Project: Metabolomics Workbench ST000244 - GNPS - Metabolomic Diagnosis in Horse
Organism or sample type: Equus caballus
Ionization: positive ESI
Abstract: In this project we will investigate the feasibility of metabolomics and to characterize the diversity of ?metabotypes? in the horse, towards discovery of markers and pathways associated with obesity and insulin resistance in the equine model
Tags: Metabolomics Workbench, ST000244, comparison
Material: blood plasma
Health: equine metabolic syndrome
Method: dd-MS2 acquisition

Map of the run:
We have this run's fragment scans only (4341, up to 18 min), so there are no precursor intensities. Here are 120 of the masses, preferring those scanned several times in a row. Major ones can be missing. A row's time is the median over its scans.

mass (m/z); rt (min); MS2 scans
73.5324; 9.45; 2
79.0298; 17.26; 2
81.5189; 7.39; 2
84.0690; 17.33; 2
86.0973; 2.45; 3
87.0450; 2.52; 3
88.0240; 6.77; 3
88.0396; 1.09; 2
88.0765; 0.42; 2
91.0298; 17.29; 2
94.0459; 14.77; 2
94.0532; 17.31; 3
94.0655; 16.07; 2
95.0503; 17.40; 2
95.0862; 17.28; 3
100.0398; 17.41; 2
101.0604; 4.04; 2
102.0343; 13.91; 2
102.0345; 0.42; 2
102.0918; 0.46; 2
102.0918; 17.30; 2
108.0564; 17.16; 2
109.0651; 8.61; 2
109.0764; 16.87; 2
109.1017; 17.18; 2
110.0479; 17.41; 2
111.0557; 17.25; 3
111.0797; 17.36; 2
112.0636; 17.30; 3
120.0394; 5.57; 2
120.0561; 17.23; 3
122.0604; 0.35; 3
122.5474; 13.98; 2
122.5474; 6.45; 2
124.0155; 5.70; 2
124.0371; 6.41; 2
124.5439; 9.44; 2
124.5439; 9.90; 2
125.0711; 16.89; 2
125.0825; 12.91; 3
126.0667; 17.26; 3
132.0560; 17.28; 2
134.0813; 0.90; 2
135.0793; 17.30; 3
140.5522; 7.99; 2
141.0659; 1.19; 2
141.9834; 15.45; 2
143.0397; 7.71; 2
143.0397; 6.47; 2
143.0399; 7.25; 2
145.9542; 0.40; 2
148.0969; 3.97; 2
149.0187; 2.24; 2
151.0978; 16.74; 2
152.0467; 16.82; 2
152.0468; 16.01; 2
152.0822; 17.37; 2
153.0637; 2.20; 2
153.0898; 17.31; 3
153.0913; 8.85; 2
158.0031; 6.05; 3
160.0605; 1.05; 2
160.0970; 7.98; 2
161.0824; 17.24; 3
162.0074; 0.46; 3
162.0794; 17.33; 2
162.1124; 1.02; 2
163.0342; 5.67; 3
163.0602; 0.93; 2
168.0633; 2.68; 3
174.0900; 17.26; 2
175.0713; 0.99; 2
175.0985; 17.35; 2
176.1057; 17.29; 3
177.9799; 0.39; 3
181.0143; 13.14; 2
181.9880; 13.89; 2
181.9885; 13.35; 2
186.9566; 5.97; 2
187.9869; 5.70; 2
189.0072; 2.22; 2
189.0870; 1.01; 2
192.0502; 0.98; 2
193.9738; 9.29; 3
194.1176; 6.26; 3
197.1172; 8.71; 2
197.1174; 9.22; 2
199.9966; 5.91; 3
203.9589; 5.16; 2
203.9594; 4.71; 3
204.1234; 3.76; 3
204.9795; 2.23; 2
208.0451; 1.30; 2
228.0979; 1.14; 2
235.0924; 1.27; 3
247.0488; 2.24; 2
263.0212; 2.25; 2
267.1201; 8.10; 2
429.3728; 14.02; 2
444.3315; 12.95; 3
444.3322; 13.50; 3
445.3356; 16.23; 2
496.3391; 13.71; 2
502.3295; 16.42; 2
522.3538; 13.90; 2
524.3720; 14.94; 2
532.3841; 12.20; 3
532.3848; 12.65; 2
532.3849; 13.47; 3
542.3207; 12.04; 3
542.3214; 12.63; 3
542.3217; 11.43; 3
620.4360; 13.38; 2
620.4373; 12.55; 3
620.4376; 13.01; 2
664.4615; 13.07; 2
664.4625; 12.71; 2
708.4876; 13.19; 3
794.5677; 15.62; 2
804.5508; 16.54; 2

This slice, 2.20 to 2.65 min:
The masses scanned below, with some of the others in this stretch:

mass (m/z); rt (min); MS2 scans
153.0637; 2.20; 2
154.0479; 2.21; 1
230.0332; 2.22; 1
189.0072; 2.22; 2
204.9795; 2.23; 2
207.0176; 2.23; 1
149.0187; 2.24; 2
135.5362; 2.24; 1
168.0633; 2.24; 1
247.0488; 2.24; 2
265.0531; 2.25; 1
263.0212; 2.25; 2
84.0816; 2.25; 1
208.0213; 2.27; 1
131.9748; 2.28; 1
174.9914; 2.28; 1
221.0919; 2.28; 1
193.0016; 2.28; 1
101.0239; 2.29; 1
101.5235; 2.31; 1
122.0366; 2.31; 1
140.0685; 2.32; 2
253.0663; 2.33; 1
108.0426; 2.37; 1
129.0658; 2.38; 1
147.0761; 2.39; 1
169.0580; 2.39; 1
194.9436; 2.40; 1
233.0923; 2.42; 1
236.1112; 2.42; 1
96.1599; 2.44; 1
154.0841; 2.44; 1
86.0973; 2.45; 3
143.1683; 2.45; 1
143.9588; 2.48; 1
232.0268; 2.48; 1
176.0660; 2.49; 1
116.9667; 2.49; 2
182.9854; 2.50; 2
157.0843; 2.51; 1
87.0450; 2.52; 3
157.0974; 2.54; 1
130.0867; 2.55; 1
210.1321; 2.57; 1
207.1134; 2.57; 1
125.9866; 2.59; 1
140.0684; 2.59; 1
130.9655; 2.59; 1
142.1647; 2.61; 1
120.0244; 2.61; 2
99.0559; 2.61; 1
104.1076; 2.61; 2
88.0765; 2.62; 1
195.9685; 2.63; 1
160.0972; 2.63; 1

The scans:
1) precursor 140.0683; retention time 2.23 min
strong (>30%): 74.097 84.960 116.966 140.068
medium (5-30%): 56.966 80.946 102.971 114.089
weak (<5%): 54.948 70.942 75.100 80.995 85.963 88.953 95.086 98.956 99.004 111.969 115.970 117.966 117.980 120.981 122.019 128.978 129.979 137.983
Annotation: Tentative composition C5H11NNaO2+. This ion alone may not settle the call. Much of the strong signal is not assigned to this ion.

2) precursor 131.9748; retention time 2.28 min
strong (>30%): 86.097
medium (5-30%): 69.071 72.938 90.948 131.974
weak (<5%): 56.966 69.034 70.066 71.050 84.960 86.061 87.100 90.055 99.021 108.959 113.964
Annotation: Unassigned.

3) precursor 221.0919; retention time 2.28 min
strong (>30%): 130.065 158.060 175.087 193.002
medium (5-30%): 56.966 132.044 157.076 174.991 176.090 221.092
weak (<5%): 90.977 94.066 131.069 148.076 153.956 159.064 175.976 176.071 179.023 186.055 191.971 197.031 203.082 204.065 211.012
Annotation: Ion C11H13N2O3+, likely [M+H]+ of C11H12N2O3; structure open. Confidence 0.93.
Possible structures for C11H12N2O3 [M+H]+ (probability):
- Oxindolylalanine, NC(CC1C(=O)Nc2ccccc21)C(=O)O (0.36)
- O=C(O)C1CC2c3ccccc3NOC2N1 (0.04)
- 2-(3-amino-2-oxo-3,4-dihydro-1H-quinolin-4-yl)acetic acid, NC1C(=O)Nc2ccccc2C1CC(=O)O (0.04)
- O=C(O)C1CC2(O)c3ccccc3NC2N1 (0.03)
- other (0.53)
Peak formulas, by exact mass:
- 130.065: C9H8N+
- 132.044: C8H6NO+
- 157.076: C10H9N2+
- 158.060: C10H8NO+
- 175.087: C10H11N2O+
- 221.092: C11H13N2O3+ precursor

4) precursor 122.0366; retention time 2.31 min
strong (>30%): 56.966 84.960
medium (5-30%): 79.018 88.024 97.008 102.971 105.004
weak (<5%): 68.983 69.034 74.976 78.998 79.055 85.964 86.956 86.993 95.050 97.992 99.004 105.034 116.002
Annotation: Tentative composition C5H9KN+. This ion alone may not settle the call. Much of the strong signal is not assigned to this ion.

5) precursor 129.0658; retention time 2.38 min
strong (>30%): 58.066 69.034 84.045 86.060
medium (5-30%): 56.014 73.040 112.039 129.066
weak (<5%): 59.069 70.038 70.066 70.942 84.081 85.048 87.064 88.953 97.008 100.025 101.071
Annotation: Putatively 5,6-dihydro thymine (C5H8N2O2, [M+H]+): CC1CN=C(O)N=C1O.
Peak formulas, by exact mass:
- 56.014: C2H2NO+
- 58.066: C3H8N+
- 69.034: C4H5O+
- 73.040: C2H5N2O+
- 84.045: C4H6NO+
- 86.060: C4H8NO+
- 101.071: C4H9N2O+
- 112.039: C5H6NO2+
- 129.066: C5H9N2O2+ precursor

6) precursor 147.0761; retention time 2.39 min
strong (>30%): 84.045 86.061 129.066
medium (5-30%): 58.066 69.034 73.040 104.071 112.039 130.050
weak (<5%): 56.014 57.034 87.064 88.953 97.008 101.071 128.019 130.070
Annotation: C5H10N2O3, seen as [M+H]+. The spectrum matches beta-Ureidoisobutyric acid, CC(CNC(N)=O)C(=O)O (MSI level 2).
Peak formulas, by exact mass:
- 56.014: C2H2NO+
- 57.034: C3H5O+
- 58.066: C3H8N+
- 69.034: C4H5O+
- 73.040: C2H5N2O+
- 84.045: C4H6NO+
- 86.061: C4H8NO+
- 101.071: C4H9N2O+
- 104.071: C4H10NO2+
- 112.039: C5H6NO2+
- 129.066: C5H9N2O2+

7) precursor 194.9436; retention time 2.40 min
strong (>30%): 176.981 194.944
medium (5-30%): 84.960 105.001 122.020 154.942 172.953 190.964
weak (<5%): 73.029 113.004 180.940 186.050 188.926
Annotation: Reads as inorganic or metal-containing ion. Confidence 0.80.

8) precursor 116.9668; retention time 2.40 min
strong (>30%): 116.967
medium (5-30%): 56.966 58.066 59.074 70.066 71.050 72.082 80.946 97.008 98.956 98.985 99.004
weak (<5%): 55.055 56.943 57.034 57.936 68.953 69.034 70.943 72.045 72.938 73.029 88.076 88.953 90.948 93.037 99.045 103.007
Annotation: Mass differences fit H2O to 98.956, 2 H2O to 80.946.

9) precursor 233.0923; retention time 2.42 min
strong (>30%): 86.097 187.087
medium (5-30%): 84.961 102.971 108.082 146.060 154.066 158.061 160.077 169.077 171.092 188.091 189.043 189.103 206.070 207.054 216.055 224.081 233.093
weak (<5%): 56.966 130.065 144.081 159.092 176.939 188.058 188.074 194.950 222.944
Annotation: Ion C12H13N2O3+, likely [M+H]+ of C12H12N2O3; structure open. Confidence 0.73.
Possible structures for C12H12N2O3 [M+H]+ (probability):
- 2-oxospiro[1H-indole-3,4'-pyrrolidine]-2'-carboxylic acid, O=C(O)C1CC2(CN1)C(=O)Nc1ccccc12 (0.13)
- other (0.87)
Peak formulas, by exact mass:
- 108.082: C7H10N+
- 146.060: C9H8NO+
- 154.066: C11H8N+
- 158.061: C10H8NO+
- 160.077: C10H10NO+
- 169.077: C11H9N2+
- 171.092: C11H11N2+
- 187.087: C11H11N2O+
- 189.103: C11H13N2O+
- 233.093: C12H13N2O3+ precursor

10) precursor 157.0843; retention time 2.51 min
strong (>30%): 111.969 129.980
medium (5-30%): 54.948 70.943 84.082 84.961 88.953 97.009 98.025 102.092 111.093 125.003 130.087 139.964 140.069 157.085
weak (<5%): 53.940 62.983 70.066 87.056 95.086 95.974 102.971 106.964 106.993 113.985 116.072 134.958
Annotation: Low-mass fragments fit 111.093 C6H11N2+, 98.025 C4H4NO2+, 84.082 C5H10N+. Possible markers: 84.082 (lysine or pipecolate immonium).

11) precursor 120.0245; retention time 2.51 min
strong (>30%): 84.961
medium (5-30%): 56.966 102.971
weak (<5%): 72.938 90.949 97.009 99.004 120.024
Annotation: Reads as inorganic or metal-containing ion. Confidence 0.80.

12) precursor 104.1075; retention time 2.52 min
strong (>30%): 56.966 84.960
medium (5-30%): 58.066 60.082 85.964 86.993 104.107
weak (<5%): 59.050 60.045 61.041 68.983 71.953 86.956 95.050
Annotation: Tentative composition C5H14NO+. Much of the strong signal is not assigned to this ion.

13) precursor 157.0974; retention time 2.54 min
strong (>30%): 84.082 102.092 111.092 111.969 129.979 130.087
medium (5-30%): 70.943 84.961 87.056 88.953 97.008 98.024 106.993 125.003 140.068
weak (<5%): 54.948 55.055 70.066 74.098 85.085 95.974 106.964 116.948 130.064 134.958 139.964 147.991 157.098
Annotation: Ion C7H13N2O2+, likely [M+H]+ of C7H12N2O2; structure open. Much of the strong signal is not assigned to this ion.

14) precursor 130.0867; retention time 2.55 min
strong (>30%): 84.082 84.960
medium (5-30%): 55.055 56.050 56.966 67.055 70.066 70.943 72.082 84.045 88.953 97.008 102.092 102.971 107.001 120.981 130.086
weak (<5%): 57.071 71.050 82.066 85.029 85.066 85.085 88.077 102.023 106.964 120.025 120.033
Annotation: Ion formula C6H12NO2+; adduct and structure open. May be an in-source fragment. Confidence 0.94.
Peak formulas, by exact mass:
- 55.055: C4H7+
- 56.050: C3H6N+
- 67.055: C5H7+
- 70.066: C4H8N+
- 71.050: C4H7O+
- 72.082: C4H10N+
- 82.066: C5H8N+
- 84.045: C4H6NO+
- 84.082: C5H10N+
- 102.092: C5H12NO+
- 130.086: C6H12NO2+ precursor

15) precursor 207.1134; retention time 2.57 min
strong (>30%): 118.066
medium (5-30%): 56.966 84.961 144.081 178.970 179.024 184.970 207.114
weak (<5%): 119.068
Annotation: Tentative composition C11H15N2O2+. Confidence 0.73.
Peak formulas, by exact mass:
- 118.066: C8H8N+
- 144.081: C10H10N+
- 207.114: C11H15N2O2+ precursor

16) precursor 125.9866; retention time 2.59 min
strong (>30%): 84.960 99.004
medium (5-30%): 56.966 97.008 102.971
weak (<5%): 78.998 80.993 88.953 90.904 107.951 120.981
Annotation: Reads as inorganic or metal-containing ion. Confidence 0.80.

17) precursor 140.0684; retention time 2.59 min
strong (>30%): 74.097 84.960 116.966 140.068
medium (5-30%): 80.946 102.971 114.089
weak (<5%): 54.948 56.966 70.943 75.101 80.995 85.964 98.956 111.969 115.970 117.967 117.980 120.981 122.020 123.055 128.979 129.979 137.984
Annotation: Ion formula C5H11NNaO2+; adduct and structure open. This ion alone may not settle the call. Much of the strong signal is not assigned to this ion.

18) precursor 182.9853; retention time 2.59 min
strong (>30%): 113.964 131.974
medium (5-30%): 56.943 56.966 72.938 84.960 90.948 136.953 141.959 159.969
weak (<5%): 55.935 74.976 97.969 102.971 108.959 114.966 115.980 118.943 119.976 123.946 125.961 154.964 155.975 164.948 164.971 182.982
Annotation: Reads as inorganic or metal-containing ion. Confidence 0.80.

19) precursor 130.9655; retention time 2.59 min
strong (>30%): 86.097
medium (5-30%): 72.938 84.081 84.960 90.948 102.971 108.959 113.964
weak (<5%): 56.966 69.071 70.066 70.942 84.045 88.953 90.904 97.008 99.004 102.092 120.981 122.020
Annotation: Reads as inorganic or metal-containing ion. This scan alone may not settle the call. Confidence 0.76.

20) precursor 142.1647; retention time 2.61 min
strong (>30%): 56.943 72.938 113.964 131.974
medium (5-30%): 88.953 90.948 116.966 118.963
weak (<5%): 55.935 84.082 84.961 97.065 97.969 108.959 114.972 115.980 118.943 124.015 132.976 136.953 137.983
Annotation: Reads as inorganic or metal-containing ion. Confidence 0.80.

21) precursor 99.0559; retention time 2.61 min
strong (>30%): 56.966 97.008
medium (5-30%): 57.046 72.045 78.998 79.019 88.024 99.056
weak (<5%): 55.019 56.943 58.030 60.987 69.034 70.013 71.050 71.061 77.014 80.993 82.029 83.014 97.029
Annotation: Tentative composition C4H7N2O+. This spectrum alone may not be enough to confirm it. Much of the strong signal is not assigned to this ion.

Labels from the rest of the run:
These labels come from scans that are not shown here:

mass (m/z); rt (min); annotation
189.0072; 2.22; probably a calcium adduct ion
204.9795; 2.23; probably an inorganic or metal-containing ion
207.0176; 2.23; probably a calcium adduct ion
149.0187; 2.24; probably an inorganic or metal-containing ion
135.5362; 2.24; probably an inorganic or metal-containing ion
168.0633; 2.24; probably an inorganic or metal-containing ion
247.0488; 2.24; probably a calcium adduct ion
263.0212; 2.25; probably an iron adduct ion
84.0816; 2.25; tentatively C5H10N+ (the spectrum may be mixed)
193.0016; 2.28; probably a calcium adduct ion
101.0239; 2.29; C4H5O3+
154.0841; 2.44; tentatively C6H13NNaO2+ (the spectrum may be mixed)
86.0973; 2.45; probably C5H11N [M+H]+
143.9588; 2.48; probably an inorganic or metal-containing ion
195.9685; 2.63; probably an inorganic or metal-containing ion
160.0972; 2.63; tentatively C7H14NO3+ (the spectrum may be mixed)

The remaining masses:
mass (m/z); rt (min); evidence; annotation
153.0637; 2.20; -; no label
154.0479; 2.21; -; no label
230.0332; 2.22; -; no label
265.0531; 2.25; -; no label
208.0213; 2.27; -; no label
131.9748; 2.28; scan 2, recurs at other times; no label (perhaps background, or a peak's tail)
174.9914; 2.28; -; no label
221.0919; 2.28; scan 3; probably C11H12N2O3 [M+H]+
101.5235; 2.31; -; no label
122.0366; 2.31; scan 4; tentatively C5H9KN+ (the spectrum may be mixed)
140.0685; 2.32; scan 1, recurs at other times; tentatively C5H11NNaO2+ (the spectrum may be mixed) (perhaps background, or a peak's tail)
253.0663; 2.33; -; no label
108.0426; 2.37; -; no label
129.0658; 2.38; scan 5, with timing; putatively 5,6-dihydro thymine, C5H8N2O2 [M+H]+, though it may just be [M+H-H2O]+ of the molecule that gives 147.0761 (putatively beta-Ureidoisobutyric acid)
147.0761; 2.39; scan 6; putatively beta-Ureidoisobutyric acid, C5H10N2O3 [M+H]+
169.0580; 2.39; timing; probably [M+Na]+ of the molecule that gives 147.0761 (putatively beta-Ureidoisobutyric acid)
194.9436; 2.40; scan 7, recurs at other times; probably an inorganic or metal-containing ion (perhaps background, or a peak's tail)
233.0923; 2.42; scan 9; probably C12H12N2O3 [M+H]+
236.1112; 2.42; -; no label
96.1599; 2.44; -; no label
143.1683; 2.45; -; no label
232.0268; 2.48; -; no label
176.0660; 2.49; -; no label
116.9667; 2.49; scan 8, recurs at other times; no label (perhaps background, or a peak's tail)
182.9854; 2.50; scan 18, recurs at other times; probably an inorganic or metal-containing ion (perhaps background, or a peak's tail)
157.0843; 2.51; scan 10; no label
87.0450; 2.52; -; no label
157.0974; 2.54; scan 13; probably C7H12N2O2 [M+H]+ (the spectrum may be mixed)
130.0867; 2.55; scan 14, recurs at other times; probably C6H12NO2+ (perhaps background, or a peak's tail)
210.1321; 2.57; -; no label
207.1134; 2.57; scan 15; tentatively C11H15N2O2+
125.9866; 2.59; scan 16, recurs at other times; probably an inorganic or metal-containing ion (perhaps background, or a peak's tail)
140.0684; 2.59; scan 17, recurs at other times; probably C5H11NNaO2+ (the spectrum may be mixed) (perhaps background, or a peak's tail)
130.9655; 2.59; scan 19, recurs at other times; probably an inorganic or metal-containing ion (perhaps background, or a peak's tail)
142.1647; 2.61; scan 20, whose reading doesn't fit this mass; no label
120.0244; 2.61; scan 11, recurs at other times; probably an inorganic or metal-containing ion (perhaps background, or a peak's tail)
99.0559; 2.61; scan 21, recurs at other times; tentatively C4H7N2O+ (the spectrum may be mixed) (perhaps background, or a peak's tail)
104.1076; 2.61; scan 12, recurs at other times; tentatively C5H14NO+ (the spectrum may be mixed) (perhaps background, or a peak's tail)
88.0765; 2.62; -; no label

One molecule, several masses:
- At 2.39 min, 2 masses probably come from one molecule, putatively beta-Ureidoisobutyric acid (C5H10N2O3): 147.0761 [M+H]+ and 169.0580 [M+Na]+.